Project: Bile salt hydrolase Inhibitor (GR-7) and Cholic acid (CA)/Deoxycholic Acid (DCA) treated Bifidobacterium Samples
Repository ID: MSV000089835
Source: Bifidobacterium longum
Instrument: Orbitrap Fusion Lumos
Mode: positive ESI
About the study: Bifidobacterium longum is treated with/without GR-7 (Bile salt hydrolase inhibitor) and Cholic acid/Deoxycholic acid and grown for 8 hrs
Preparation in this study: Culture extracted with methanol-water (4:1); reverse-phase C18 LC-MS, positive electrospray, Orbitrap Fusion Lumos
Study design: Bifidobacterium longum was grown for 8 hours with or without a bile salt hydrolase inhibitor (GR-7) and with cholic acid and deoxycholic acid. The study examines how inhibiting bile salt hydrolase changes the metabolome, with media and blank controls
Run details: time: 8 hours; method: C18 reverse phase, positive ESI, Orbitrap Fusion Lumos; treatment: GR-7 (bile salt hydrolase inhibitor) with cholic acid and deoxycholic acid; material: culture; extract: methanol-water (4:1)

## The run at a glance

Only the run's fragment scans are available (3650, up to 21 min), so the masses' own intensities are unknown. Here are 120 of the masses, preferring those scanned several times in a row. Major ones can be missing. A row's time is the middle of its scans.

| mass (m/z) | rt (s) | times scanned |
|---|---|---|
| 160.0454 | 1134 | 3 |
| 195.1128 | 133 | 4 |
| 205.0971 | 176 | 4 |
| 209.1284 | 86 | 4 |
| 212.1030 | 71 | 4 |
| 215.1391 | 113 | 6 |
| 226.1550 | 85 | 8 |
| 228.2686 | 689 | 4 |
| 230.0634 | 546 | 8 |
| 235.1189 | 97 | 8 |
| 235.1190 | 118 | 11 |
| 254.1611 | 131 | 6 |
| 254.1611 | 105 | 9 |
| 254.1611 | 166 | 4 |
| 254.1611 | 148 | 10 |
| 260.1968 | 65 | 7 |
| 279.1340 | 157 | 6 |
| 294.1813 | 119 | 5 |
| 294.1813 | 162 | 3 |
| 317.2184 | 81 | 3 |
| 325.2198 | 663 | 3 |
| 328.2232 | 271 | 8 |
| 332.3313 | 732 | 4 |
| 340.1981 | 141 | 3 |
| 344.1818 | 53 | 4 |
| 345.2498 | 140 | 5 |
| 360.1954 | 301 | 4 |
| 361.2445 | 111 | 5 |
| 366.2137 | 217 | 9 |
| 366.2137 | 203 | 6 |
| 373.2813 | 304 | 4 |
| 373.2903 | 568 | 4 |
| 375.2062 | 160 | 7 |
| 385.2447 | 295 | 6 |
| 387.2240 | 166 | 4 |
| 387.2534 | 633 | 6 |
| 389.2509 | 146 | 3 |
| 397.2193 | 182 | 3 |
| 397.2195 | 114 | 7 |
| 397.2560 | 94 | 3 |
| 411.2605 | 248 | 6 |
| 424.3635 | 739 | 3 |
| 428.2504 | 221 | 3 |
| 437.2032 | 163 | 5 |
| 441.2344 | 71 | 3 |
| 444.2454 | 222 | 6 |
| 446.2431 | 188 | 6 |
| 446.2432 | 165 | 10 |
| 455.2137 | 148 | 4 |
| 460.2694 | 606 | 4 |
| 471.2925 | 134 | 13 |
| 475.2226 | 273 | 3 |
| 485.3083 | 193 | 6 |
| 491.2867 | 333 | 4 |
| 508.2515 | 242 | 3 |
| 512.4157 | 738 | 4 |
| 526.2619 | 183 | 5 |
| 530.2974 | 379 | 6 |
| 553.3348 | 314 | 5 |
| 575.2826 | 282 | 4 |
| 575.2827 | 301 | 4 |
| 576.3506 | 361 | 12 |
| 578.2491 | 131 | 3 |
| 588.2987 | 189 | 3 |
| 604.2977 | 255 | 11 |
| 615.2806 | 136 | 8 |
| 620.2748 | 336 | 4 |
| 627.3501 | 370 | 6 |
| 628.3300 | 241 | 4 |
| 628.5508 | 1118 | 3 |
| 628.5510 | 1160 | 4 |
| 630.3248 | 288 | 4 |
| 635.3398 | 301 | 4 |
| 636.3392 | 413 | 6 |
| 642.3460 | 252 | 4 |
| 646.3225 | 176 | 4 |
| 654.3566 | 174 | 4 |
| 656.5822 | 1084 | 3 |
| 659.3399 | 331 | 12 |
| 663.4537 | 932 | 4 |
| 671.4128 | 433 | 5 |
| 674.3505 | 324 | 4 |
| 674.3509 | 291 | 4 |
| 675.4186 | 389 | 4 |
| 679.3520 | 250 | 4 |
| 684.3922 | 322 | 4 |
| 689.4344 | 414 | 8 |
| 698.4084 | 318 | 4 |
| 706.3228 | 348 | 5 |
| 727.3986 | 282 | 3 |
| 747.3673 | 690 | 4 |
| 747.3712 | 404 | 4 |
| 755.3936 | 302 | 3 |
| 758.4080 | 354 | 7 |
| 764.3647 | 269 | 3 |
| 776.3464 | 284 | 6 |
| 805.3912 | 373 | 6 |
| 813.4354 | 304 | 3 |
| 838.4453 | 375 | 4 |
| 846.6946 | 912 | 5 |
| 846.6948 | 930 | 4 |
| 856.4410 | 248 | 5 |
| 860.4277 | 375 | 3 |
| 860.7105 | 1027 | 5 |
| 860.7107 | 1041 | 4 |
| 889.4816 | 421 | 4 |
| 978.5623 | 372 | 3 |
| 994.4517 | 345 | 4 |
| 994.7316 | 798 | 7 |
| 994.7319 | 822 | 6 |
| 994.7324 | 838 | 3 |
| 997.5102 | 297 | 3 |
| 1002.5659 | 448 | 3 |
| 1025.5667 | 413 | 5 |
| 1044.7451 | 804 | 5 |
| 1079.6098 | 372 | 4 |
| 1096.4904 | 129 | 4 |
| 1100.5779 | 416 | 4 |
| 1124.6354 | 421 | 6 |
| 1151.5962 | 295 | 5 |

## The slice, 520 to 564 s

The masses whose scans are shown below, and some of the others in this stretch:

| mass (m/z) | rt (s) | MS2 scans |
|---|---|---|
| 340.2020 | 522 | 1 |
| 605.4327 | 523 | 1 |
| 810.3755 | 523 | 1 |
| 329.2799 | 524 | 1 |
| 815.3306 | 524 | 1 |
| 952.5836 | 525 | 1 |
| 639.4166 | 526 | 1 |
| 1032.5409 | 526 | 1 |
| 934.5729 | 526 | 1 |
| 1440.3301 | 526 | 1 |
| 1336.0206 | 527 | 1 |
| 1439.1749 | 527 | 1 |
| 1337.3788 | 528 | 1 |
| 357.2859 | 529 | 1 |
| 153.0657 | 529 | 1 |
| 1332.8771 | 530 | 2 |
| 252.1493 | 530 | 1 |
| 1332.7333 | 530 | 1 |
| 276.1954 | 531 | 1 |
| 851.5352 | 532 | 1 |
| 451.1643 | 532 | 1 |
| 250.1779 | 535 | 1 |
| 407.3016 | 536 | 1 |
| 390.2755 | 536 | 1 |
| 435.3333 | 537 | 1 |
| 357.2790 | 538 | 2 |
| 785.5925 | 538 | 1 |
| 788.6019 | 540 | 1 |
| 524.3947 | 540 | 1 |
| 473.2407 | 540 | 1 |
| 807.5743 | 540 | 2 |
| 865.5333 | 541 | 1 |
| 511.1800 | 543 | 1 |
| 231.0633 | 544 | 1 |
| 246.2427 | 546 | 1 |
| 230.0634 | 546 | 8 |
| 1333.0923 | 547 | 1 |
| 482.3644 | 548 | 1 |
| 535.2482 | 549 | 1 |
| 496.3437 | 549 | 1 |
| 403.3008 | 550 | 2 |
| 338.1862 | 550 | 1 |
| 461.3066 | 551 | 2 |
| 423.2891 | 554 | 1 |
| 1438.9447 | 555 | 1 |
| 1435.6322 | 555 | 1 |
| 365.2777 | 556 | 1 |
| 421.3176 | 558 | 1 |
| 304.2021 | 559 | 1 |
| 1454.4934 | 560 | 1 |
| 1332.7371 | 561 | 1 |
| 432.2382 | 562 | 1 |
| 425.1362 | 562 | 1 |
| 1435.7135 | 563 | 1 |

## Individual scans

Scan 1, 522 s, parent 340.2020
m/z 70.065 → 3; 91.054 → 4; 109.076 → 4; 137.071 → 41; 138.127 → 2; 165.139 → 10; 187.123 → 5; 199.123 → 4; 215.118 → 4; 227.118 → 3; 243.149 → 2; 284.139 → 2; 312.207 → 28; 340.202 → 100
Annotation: The ion is C20H26N3O2+.
Fragment ions: 340.202: C20H26N3O2+ (precursor) | 312.207: C19H26N3O+ | 284.139: C16H18N3O2+ | 243.149: C15H19N2O+ | 227.118: C14H15N2O+ | 215.118: C13H15N2O+ | 199.123: C13H15N2+ | 187.123: C12H15N2+ | 165.139: C10H17N2+ | 138.127: C9H16N+ | 137.071: C7H9N2O+ | 109.076: C6H9N2+ | 91.054: C7H7+ | 70.065: C4H8N+

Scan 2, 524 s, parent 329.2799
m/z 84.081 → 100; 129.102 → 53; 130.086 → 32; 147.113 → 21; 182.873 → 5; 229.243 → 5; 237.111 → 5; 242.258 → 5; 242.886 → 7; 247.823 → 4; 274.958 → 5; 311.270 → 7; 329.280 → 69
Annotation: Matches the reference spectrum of Lys-C12:0. Formula C18H36N2O3, ion [M+H]+, structure CCCCCCCCCCCC(=O)NC(CCCCN)C(=O)O. The spectrum does not place double bonds or branches. Belongs to Carboxylic acids and derivatives.
Fragment ions: 329.280: C18H37N2O3+ (precursor) | 147.113: C6H15N2O2+ | 130.086: C6H12NO2+ | 129.102: C6H13N2O+ | 84.081: C5H10N+

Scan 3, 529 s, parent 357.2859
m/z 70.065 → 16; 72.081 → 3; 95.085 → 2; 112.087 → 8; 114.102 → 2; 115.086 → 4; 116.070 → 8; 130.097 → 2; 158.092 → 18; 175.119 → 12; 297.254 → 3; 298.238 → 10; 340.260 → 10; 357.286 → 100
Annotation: [M+H]+, C18H36N4O3, CCCCCCCCCCCC(=O)NC(CCCNC(=N)N)C(=O)O, Arg-C12:0 [level 2] The spectrum does not place double bonds or branches. Belongs to Organic acids and derivatives / Carboxylic acids and derivatives.
Fragment ions: 357.286: C18H37N4O3+ (precursor) | 340.260: C18H34N3O3+ | 298.238: C17H32NO3+ | 297.254: C17H33N2O2+ | 175.119: C6H15N4O2+ | 158.092: C6H12N3O2+ | 130.097: C5H12N3O+ | 116.070: C5H10NO2+ | 115.086: C5H11N2O+ | 114.102: C5H12N3+ | 112.087: C5H10N3+ | 95.085: C7H11+ | 72.081: C4H10N+ | 70.065: C4H8N+

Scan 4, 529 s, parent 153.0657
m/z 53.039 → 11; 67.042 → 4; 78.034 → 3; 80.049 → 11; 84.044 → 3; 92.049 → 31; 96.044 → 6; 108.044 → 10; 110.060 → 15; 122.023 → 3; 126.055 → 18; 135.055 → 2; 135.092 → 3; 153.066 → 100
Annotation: The ion is C7H9N2O2+. Class: Pyridines and derivatives.
Fragment ions: 153.066: C7H9N2O2+ (precursor) | 135.055: C7H7N2O+ | 126.055: C6H8NO2+ | 122.023: C6H4NO2+ | 110.060: C6H8NO+ | 108.044: C6H6NO+ | 96.044: C5H6NO+ | 92.049: C6H6N+ | 84.044: C4H6NO+ | 80.049: C5H6N+ | 78.034: C5H4N+ | 53.039: C4H5+

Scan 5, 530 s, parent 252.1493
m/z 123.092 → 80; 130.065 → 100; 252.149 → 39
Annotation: Ion C16H18N3+, likely [M+H]+ of C16H17N3; structure open. Class: Indoles and derivatives.
Fragment ions: 252.149: C16H18N3+ (precursor) | 130.065: C9H8N+ | 123.092: C7H11N2+

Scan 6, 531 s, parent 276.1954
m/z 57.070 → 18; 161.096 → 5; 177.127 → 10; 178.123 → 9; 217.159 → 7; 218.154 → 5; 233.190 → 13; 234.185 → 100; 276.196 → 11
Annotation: The ion is C17H26NO2+.
Fragment ions: 276.196: C17H26NO2+ (precursor) | 234.185: C15H24NO+ | 233.190: C16H25O+ | 218.154: C14H20NO+ | 217.159: C15H21O+ | 178.123: C11H16NO+ | 177.127: C12H17O+ | 161.096: C11H13O+ | 57.070: C4H9+

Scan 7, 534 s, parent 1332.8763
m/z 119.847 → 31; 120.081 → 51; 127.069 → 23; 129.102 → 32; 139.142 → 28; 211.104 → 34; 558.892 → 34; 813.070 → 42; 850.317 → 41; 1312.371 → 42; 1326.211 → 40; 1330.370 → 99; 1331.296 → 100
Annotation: By mass alone: 129.102 C6H13N2O+, 120.081 C8H10N+. Formula: undetermined. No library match.

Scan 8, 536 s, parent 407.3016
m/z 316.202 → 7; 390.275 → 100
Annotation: Best ion formula, uncertain: C22H39N4O3+.
Fragment ions: 390.275: C22H36N3O3+

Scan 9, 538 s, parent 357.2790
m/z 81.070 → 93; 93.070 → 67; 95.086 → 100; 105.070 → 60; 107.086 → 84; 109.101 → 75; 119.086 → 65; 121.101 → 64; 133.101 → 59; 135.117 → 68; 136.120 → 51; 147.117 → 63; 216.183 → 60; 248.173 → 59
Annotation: The ion is C24H37O2+. Class: Steroids and steroid derivatives. May be an in-source fragment.
Fragment ions: 147.117: C11H15+ | 135.117: C10H15+ | 133.101: C10H13+ | 121.101: C9H13+ | 119.086: C9H11+ | 109.101: C8H13+ | 107.086: C8H11+ | 105.070: C8H9+ | 95.086: C7H11+ | 93.070: C7H9+ | 81.070: C6H9+

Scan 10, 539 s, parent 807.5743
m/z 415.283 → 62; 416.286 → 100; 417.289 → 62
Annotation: Best ion formula, uncertain: C48H80NaO8+.

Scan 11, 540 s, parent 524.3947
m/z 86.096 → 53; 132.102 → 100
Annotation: Candidate ion formulas, none certain: C30H54NO6+, score 0.86. If C30H54NO6+: assigned ions: 132.102 C6H14NO2+, 86.096 C5H12N+. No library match.

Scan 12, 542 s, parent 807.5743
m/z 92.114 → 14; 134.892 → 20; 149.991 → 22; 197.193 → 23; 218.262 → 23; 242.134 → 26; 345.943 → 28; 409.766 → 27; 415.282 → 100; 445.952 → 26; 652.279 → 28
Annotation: Best ion formula, uncertain: C48H80NaO8+. A better scan would help confirm this. Much of the strong signal is not assigned to this ion.

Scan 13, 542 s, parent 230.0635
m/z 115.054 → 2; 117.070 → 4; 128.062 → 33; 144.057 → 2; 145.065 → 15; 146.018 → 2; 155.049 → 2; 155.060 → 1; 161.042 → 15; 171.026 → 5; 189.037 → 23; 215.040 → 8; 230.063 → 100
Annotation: The ion is C13H12NOS+.
Fragment ions: 230.063: C13H12NOS+ (precursor) | 215.040: C12H9NOS+• | 189.037: C11H9OS+ | 171.026: C11H7S+ | 161.042: C10H9S+ | 155.049: C11H7O+ | 145.065: C10H9O+ | 128.062: C10H8+• | 117.070: C9H9+ | 115.054: C9H7+

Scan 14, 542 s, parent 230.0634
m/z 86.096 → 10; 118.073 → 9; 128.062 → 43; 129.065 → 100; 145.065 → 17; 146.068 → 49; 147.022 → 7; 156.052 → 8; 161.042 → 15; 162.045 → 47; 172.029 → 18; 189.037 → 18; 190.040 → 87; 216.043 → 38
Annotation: The ion is C13H12NOS+. A better scan would help confirm this. Much of the strong signal is not assigned to this ion.

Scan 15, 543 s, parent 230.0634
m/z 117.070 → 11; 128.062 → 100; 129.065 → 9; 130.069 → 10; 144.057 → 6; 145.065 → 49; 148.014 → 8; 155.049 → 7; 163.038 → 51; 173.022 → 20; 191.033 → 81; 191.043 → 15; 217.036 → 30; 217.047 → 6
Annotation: The ion is C13H12NOS+. A better scan would help confirm this. Much of the strong signal is not assigned to this ion.

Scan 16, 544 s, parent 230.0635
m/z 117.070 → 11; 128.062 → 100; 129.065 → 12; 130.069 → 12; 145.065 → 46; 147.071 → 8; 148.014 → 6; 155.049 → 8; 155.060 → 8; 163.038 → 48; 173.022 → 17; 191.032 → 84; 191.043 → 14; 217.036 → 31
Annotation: The ion is C13H12NOS+. A better scan would help confirm this. Much of the strong signal is not assigned to this ion.

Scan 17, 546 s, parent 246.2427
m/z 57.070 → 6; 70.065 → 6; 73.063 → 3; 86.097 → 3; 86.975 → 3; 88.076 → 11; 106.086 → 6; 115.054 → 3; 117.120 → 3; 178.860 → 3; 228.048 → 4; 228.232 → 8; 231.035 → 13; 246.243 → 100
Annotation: Ion C14H32NO2+, likely [M+H]+ of C14H31NO2; structure open.
Fragment ions: 246.243: C14H32NO2+ (precursor) | 228.232: C14H30NO+ | 106.086: C4H12NO2+ | 88.076: C4H10NO+ | 86.097: C5H12N+ | 70.065: C4H8N+ | 57.070: C4H9+

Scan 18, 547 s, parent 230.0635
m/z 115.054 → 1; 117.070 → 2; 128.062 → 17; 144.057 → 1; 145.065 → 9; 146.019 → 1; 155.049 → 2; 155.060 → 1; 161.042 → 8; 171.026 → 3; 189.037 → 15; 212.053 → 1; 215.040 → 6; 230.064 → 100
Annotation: The ion is C13H12NOS+. Class: Benzothiazoles.
Fragment ions: 230.064: C13H12NOS+ (precursor) | 215.040: C12H9NOS+• | 212.053: C13H10NS+ | 189.037: C11H9OS+ | 171.026: C11H7S+ | 161.042: C10H9S+ | 155.049: C11H7O+ | 145.065: C10H9O+ | 128.062: C10H8+• | 117.070: C9H9+ | 115.054: C9H7+

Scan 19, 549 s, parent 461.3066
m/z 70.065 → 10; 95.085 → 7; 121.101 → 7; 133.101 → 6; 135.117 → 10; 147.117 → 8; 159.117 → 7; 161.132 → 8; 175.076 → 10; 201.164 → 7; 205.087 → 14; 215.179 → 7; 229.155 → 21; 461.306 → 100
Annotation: By mass alone: 161.132 C12H17+, 159.117 C12H15+, 147.117 C11H15+, 135.117 C10H15+, 133.101 C10H13+, 121.101 C9H13+, 95.085 C7H11+, 70.065 C4H8N+. Formula: undetermined. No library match.

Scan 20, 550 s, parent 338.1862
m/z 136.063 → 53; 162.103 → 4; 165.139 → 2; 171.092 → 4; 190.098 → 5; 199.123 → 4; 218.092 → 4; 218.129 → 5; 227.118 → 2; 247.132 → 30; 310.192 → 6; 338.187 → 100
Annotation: Ion C20H24N3O2+, likely [M+H]+ of C20H23N3O2; structure open.
Fragment ions: 338.187: C20H24N3O2+ (precursor) | 310.192: C19H24N3O+ | 247.132: C13H17N3O2+• | 227.118: C14H15N2O+ | 218.129: C12H16N3O+ | 218.092: C11H12N3O2+ | 199.123: C13H15N2+ | 190.098: C10H12N3O+ | 171.092: C11H11N2+ | 165.139: C10H17N2+ | 162.103: C9H12N3+ | 136.063: C7H8N2O+•

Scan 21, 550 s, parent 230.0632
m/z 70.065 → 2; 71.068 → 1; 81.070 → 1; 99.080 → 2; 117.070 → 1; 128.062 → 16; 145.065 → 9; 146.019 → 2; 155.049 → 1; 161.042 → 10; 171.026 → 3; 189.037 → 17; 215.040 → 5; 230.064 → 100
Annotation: The ion is C13H12NOS+. Class: Benzothiazoles.
Fragment ions: 230.064: C13H12NOS+ (precursor) | 215.040: C12H9NOS+• | 189.037: C11H9OS+ | 171.026: C11H7S+ | 161.042: C10H9S+ | 155.049: C11H7O+ | 145.065: C10H9O+ | 128.062: C10H8+• | 117.070: C9H9+

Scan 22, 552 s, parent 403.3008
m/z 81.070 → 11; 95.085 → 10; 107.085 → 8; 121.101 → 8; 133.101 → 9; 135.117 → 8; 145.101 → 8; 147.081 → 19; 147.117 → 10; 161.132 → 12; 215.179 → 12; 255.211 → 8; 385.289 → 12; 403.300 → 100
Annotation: Mass differences fit H2O to 385.289. By mass alone: 161.132 C12H17+, 147.117 C11H15+, 145.101 C11H13+, 135.117 C10H15+, 133.101 C10H13+, 121.101 C9H13+, 107.085 C8H11+, 95.085 C7H11+, 81.070 C6H9+. Formula: undetermined. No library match.

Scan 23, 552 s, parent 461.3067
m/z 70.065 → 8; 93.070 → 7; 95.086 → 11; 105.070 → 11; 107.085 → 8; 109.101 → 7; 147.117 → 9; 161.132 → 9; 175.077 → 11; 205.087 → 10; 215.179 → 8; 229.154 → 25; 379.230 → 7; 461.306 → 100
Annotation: By mass alone: 161.132 C12H17+, 147.117 C11H15+, 109.101 C8H13+, 107.085 C8H11+, 105.070 C8H9+, 95.086 C7H11+, 93.070 C7H9+, 70.065 C4H8N+. Formula: undetermined. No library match.

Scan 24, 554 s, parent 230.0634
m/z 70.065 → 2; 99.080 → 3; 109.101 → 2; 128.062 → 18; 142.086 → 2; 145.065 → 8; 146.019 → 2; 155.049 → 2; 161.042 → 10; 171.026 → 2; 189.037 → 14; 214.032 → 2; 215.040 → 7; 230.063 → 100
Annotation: The ion is C13H12NOS+.
Fragment ions: 230.063: C13H12NOS+ (precursor) | 215.040: C12H9NOS+• | 214.032: C12H8NOS+ | 189.037: C11H9OS+ | 171.026: C11H7S+ | 161.042: C10H9S+ | 155.049: C11H7O+ | 145.065: C10H9O+ | 128.062: C10H8+•

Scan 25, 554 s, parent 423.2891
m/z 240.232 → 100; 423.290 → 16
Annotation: Likely CCCCCCCCCCCC(=O)NCCC[N+](C)(C)CC(O)CS(=O)(=O)[O-] or a close isomer (C20H42N2O5S, [M+H]+). Class: Fatty Acyls.
Fragment ions: 423.290: C20H43N2O5S+ (precursor) | 240.232: C15H30NO+

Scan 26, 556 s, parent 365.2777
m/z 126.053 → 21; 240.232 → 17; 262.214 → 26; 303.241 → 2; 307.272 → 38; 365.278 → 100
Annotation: [M+Na]+ of C19H38N2O3: Lauramidopropyl betaine, CCCCCCCCCCCC(=O)NCCC[N+](C)(C)CC(=O)[O-], or an isomer much like it. Class: Carboxylic acids and derivatives.
Fragment ions: 365.278: C19H38N2NaO3+ (precursor) | 307.272: C17H36N2NaO+ | 303.241: C17H32N2NaO+ | 262.214: C15H29NNaO+ | 240.232: C15H30NO+ | 126.053: C4H9NNaO2+

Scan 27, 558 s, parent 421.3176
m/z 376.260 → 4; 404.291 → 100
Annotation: Best ion formula, uncertain: C23H41N4O3+.
Fragment ions: 404.291: C23H38N3O3+ | 376.260: C21H34N3O3+

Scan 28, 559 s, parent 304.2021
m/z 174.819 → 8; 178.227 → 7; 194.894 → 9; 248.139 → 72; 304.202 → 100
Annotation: Best ion formula, uncertain: C17H26N3O2+.
Fragment ions: 304.202: C17H26N3O2+ (precursor) | 248.139: C13H18N3O2+

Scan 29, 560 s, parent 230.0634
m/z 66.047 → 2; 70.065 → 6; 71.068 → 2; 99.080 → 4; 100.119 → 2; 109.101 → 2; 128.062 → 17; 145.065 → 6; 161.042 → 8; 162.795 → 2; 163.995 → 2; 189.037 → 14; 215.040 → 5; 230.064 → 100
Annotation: The ion is C13H12NOS+.
Fragment ions: 230.064: C13H12NOS+ (precursor) | 215.040: C12H9NOS+• | 189.037: C11H9OS+ | 161.042: C10H9S+ | 145.065: C10H9O+ | 128.062: C10H8+•

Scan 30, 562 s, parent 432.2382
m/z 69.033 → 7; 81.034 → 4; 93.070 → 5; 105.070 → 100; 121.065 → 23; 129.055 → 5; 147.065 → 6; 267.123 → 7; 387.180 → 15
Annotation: Best ion formula, uncertain: C24H34NO6+.
Fragment ions: 387.180: C22H27O6+ | 267.123: C14H19O5+ | 147.065: C6H11O4+ | 129.055: C6H9O3+ | 121.065: C8H9O+ | 105.070: C8H9+ | 93.070: C7H9+ | 81.034: C5H5O+ | 69.033: C4H5O+

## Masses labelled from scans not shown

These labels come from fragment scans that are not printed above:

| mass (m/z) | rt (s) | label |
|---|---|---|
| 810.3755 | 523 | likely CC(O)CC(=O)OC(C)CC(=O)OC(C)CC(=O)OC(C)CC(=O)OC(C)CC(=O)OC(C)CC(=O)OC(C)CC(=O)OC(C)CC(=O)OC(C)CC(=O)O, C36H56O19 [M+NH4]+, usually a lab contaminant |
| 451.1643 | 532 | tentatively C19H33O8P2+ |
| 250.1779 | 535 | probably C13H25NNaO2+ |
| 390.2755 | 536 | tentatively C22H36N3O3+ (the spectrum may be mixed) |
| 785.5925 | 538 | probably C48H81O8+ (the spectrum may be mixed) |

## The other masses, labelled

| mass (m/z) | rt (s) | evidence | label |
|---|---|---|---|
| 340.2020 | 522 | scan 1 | C20H26N3O2+ |
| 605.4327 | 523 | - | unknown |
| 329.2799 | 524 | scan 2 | putatively Lys-C12:0 or an isomer, C18H36N2O3 [M+H]+ |
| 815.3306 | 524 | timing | probably [M+Na]+ of the molecule that gives 810.3755 (C36H56O19), usually a lab contaminant |
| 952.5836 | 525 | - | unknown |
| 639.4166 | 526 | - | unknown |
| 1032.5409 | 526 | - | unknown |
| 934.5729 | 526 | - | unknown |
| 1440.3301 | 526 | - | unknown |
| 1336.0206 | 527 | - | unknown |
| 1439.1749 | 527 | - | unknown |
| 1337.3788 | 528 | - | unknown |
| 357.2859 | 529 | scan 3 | putatively Arg-C12:0 or an isomer, C18H36N4O3 [M+H]+ |
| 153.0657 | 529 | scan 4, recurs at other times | C7H9N2O2+ (perhaps background, or a peak's tail) |
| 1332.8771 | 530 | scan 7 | unknown |
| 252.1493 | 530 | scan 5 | probably C16H17N3 [M+H]+ |
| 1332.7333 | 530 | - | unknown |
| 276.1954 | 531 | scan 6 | C17H26NO2+ |
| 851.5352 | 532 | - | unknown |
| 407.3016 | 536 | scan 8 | tentatively C22H39N4O3+ |
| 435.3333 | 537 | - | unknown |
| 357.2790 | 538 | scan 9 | C24H37O2+ |
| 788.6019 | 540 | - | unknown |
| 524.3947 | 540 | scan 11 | unknown |
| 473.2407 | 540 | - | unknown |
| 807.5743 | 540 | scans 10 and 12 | tentatively C48H80NaO8+ |
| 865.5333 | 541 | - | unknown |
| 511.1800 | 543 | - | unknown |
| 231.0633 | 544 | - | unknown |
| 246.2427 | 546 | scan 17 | probably C14H31NO2 [M+H]+ |
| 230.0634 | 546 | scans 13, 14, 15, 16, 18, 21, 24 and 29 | C13H12NOS+ |
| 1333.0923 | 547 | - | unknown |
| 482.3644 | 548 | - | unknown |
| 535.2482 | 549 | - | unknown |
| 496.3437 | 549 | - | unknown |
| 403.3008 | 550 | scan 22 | unknown |
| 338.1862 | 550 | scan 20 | probably C20H23N3O2 [M+H]+ |
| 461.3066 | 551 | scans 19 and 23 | unknown |
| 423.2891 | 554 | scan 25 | likely CCCCCCCCCCCC(=O)NCCC[N+](C)(C)CC(O)CS(=O)(=O)[O-] or an isomer, C20H42N2O5S [M+H]+, usually a lab contaminant |
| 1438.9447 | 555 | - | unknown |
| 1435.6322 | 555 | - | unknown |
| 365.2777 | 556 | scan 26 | Lauramidopropyl betaine or an isomer, C19H38N2O3 [M+Na]+, usually a lab contaminant |
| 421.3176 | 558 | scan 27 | tentatively C23H41N4O3+ |
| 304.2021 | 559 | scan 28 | tentatively C17H26N3O2+ |
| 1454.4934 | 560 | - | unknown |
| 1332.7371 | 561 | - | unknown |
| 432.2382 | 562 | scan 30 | tentatively C24H34NO6+ |
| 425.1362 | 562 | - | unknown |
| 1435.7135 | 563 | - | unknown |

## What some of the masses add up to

- At 523 s, 2 masses probably come from one molecule, likely CC(O)CC(=O)OC(C)CC(=O)OC(C)CC(=O)OC(C)CC(=O)OC(C)CC(=O)OC(C)CC(=O)OC(C)CC(=O)OC(C)CC(=O)OC(C)CC(=O)O (C36H56O19), usually a lab contaminant: 810.3755 [M+NH4]+ and 815.3306 [M+Na]+.